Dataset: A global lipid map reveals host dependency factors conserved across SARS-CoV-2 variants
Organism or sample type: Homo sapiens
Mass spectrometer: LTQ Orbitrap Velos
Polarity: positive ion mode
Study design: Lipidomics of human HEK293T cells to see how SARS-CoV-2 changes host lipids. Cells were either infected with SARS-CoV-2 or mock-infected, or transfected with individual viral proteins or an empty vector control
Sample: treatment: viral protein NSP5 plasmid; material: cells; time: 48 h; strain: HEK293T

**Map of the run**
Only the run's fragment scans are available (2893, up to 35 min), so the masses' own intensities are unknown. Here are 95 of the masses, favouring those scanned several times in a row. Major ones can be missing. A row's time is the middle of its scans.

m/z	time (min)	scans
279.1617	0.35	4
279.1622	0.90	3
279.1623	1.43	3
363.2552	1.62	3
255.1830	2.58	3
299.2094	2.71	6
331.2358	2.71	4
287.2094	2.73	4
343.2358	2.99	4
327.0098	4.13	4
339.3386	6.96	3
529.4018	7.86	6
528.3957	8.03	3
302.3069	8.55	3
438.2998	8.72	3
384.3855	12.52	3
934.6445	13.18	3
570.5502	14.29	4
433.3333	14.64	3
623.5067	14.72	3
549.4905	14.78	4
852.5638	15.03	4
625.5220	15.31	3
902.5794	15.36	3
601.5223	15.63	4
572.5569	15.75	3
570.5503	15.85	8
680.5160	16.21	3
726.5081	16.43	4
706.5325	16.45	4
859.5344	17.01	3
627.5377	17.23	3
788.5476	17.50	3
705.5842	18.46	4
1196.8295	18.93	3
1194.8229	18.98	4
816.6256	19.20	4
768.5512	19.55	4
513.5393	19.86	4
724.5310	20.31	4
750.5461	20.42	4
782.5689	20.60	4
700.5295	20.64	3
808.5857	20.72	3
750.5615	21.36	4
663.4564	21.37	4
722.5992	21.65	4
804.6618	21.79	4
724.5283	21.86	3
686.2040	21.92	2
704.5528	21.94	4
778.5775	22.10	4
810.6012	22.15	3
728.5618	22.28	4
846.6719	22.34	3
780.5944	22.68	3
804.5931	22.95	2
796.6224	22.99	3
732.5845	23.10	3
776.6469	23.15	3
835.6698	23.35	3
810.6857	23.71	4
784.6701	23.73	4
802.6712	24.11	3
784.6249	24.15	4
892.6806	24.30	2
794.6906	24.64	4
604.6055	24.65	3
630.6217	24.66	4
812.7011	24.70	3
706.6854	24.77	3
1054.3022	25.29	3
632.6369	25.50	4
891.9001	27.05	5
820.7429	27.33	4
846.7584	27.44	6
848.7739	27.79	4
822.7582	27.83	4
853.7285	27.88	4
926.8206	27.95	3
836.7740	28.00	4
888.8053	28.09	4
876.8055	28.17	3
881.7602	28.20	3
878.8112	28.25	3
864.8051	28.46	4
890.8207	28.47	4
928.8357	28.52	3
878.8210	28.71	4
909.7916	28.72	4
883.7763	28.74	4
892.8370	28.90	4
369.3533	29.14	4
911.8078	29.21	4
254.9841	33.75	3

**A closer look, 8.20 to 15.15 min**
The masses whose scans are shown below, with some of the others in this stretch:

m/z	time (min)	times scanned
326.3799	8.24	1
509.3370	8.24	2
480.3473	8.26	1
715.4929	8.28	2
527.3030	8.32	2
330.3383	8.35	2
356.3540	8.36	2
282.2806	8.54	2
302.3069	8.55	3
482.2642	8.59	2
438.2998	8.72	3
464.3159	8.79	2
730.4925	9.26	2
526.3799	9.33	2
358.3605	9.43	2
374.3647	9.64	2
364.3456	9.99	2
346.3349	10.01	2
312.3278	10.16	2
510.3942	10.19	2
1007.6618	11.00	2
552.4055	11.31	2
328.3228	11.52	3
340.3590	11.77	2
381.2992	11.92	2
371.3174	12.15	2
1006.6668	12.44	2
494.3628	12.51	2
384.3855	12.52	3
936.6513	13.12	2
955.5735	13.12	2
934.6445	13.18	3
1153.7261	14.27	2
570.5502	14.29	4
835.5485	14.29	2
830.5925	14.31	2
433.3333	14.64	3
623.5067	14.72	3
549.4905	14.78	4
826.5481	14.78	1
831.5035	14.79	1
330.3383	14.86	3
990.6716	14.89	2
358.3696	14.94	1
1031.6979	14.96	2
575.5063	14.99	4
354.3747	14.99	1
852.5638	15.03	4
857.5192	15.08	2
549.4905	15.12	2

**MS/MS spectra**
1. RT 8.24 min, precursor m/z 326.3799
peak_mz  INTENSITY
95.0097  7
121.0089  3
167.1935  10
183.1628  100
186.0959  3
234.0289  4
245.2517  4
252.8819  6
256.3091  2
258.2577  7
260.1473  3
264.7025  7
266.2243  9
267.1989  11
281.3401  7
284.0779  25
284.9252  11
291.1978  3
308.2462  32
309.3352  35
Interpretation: Ion formula probably C22H48N+. This scan alone may not settle the call. Much of the strong signal is not assigned to this ion.

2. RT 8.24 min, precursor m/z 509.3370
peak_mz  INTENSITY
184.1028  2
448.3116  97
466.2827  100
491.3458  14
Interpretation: Formula candidates: C29H46N2NaO4+, score 0.08.

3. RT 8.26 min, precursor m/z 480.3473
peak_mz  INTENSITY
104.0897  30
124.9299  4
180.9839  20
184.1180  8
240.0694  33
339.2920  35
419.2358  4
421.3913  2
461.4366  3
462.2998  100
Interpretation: Ion formula probably C24H51NO6P+. This scan alone may not settle the call. Much of the strong signal is not assigned to this ion.

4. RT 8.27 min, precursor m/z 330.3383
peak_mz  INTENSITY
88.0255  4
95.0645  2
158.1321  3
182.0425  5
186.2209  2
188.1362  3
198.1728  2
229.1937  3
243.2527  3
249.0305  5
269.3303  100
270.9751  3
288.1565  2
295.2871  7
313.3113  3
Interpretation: Ion formula probably C20H44NO2+.

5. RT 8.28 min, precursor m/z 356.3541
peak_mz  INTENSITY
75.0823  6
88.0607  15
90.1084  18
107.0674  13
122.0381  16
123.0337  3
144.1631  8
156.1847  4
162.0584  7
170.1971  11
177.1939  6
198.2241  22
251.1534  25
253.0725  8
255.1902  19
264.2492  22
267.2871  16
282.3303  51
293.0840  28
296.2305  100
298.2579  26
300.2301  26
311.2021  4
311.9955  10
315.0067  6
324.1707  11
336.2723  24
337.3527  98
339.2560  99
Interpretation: Ion formula probably C22H46NO2+. Much of the strong signal is not assigned to this ion.

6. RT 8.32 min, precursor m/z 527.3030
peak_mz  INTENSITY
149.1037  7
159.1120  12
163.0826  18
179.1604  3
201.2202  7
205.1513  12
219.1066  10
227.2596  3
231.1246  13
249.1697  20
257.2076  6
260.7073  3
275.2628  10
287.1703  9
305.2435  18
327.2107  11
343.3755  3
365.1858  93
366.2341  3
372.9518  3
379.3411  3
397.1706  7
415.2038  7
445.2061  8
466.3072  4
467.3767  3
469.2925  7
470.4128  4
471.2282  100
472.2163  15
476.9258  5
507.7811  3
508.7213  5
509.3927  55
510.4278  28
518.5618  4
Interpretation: Ion formula probably C31H43O7+. This scan alone may not settle the call. Much of the strong signal is not assigned to this ion.

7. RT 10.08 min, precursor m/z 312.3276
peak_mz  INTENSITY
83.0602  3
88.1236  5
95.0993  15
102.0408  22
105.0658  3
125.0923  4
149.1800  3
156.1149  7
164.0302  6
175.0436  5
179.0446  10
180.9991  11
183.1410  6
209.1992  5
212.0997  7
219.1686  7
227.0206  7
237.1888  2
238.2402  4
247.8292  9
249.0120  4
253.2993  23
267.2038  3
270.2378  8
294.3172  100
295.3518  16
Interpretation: Composition C20H42NO+; not identified further.

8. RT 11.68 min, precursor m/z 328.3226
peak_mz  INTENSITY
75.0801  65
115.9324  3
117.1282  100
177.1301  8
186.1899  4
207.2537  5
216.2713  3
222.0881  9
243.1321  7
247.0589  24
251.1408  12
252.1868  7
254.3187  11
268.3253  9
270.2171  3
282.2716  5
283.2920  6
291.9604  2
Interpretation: Assigned ions: 117.1282 C7H17O+, 75.0801 C4H11O+. Composition C20H42NO2+; not identified further.

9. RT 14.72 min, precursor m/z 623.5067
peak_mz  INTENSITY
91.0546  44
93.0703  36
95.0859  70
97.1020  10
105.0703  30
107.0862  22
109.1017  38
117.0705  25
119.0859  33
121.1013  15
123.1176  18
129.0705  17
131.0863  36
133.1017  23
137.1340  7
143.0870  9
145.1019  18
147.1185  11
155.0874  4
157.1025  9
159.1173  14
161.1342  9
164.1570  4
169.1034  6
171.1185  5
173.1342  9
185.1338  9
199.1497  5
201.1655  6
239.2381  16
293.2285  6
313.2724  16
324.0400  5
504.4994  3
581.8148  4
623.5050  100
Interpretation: Fragment formulas: 109.1017 C8H13+, 95.0859 C7H11+, 93.0703 C7H9+, 91.0546 C7H7+. Composition C41H67O4+; not identified further. Class: Glycerolipids.

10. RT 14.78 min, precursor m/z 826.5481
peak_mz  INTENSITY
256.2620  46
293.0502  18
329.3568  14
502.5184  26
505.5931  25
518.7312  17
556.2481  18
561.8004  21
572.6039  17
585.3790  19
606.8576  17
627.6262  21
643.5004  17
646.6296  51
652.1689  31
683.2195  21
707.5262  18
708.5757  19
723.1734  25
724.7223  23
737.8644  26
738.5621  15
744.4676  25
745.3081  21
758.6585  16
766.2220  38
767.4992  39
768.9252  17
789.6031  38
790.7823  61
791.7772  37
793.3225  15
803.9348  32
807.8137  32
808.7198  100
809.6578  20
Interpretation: Ion formula probably C41H81NO13P+. This ion alone may not settle the call. Much of the strong signal is not assigned to this ion.

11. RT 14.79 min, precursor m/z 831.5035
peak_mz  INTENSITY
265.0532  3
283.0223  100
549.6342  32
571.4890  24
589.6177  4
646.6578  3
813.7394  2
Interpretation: A weak lead: PI 32:1, C41H77O13P, [M+Na]+.

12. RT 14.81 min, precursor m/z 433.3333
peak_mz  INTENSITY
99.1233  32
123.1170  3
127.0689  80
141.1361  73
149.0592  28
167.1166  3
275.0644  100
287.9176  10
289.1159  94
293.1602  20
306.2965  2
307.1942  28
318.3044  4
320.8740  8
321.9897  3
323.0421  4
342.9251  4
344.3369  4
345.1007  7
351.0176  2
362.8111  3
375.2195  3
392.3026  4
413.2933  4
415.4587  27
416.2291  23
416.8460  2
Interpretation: Ion formula probably C27H45O4+. This scan alone may not settle the call. Much of the strong signal is not assigned to this ion.

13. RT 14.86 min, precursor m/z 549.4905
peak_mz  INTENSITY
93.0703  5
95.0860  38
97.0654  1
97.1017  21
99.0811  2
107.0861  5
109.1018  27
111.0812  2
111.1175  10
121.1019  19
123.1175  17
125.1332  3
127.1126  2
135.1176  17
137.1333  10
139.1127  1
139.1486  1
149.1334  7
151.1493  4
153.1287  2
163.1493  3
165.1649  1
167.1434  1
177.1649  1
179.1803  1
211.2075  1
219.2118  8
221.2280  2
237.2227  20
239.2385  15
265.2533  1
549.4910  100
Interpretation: Likely formula C35H66O5 ([M+H-H2O]+, ion C35H65O4+).

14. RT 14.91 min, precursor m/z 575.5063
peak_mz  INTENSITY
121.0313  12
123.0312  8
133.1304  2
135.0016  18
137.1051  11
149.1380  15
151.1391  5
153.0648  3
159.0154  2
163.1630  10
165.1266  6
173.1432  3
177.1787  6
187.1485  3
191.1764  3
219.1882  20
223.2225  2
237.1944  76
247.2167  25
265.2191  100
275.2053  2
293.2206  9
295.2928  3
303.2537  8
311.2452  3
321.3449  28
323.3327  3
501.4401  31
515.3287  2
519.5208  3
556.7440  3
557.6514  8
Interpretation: Ion formula probably C37H67O4+. This scan alone may not settle the call. Much of the strong signal is not assigned to this ion.

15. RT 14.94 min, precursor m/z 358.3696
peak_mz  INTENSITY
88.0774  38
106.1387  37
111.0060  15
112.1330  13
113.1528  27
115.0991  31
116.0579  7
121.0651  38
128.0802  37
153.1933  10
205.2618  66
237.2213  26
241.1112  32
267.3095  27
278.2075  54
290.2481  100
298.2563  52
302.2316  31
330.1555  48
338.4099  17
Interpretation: Ion formula probably C22H48NO2+.

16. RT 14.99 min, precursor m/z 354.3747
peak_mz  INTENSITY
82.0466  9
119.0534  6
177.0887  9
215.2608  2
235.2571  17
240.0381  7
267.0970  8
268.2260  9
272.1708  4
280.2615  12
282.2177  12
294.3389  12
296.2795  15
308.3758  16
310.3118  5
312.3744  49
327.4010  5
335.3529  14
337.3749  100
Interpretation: Ion formula probably C23H48NO+. This scan alone may not settle the call.

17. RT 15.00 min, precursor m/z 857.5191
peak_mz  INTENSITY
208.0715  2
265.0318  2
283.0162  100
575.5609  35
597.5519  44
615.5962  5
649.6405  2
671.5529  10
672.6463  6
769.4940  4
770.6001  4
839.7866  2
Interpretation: Probably PI 34:2, C43H79O13P, as [M+Na]+. This scan alone may not settle the call.

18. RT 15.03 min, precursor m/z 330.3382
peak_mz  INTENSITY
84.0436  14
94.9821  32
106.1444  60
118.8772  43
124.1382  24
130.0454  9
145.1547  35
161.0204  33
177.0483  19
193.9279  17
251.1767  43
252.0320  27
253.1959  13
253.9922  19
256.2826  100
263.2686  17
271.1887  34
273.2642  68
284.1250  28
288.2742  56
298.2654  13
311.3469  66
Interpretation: Ion formula probably C20H44NO2+. Much of the strong signal is not assigned to this ion.

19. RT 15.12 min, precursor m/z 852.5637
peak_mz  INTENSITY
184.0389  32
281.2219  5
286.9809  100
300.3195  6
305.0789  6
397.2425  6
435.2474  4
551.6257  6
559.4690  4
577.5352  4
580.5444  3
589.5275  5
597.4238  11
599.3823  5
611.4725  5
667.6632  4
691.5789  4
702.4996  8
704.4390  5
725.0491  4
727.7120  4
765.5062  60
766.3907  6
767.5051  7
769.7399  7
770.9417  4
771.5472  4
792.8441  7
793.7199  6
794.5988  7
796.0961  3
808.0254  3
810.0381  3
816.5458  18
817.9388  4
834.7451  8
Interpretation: Comes out with scan 17, and together they fit one molecule, C43H79O13P, as [M+Na]+ there and [M+NH4]+ here. That would make the ion C43H83NO13P+.

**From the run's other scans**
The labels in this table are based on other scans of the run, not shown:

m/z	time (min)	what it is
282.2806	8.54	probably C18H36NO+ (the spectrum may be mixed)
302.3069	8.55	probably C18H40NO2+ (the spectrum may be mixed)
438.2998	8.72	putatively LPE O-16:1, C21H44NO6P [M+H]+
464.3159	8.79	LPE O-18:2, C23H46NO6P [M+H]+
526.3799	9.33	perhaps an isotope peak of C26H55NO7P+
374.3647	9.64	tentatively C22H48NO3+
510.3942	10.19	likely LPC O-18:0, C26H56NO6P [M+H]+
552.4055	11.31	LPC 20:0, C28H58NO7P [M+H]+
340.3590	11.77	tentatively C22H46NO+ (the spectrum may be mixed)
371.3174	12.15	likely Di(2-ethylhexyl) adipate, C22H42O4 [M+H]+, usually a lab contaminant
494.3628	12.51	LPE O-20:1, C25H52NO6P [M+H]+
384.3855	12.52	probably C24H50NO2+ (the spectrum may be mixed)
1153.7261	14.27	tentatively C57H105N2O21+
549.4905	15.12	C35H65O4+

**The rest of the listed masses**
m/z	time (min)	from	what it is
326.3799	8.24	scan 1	tentatively C22H48N+ (the spectrum may be mixed)
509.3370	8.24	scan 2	unassigned
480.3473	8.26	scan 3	tentatively C24H51NO6P+ (the spectrum may be mixed)
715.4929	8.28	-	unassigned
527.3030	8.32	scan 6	tentatively C31H43O7+ (the spectrum may be mixed)
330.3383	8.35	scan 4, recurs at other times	tentatively C20H44NO2+ (perhaps background, or a peak's tail)
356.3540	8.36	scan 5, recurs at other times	tentatively C22H46NO2+ (the spectrum may be mixed) (perhaps background, or a peak's tail)
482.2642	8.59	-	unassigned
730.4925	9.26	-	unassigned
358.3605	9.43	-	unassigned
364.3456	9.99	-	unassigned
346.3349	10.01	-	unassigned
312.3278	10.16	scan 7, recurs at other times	C20H42NO+ (perhaps background, or a peak's tail)
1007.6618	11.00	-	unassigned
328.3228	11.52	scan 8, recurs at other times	C20H42NO2+ (perhaps background, or a peak's tail)
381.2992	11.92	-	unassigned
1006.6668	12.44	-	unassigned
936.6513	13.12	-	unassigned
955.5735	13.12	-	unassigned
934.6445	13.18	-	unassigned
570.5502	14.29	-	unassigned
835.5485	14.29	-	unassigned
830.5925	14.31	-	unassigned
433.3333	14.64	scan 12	tentatively C27H45O4+ (the spectrum may be mixed)
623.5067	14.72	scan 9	C41H67O4+
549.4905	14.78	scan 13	probably C35H66O5 [M+H-H2O]+
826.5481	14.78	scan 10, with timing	probably [M+NH4]+ of the molecule that gives 831.5035 (tentatively PI 32:1)
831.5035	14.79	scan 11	tentatively PI 32:1, C41H77O13P [M+Na]+
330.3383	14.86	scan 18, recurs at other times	tentatively C20H44NO2+ (the spectrum may be mixed) (perhaps background, or a peak's tail)
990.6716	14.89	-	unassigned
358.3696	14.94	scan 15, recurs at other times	tentatively C22H48NO2+ (perhaps background, or a peak's tail)
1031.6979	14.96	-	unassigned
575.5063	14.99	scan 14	tentatively C37H67O4+ (the spectrum may be mixed)
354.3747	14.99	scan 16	tentatively C23H48NO+
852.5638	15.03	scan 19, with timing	probably [M+NH4]+ of the molecule that gives 857.5192 (likely PI 34:2)
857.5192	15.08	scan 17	likely PI 34:2, C43H79O13P [M+Na]+

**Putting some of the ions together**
- At 14.79 min, 2 masses probably come from one molecule, tentatively PI 32:1 (C41H77O13P): 831.5035 [M+Na]+ and 826.5481 [M+NH4]+.
- At 15.08 min, 2 masses probably come from one molecule, likely PI 34:2 (C43H79O13P): 857.5192 [M+Na]+ and 852.5638 [M+NH4]+.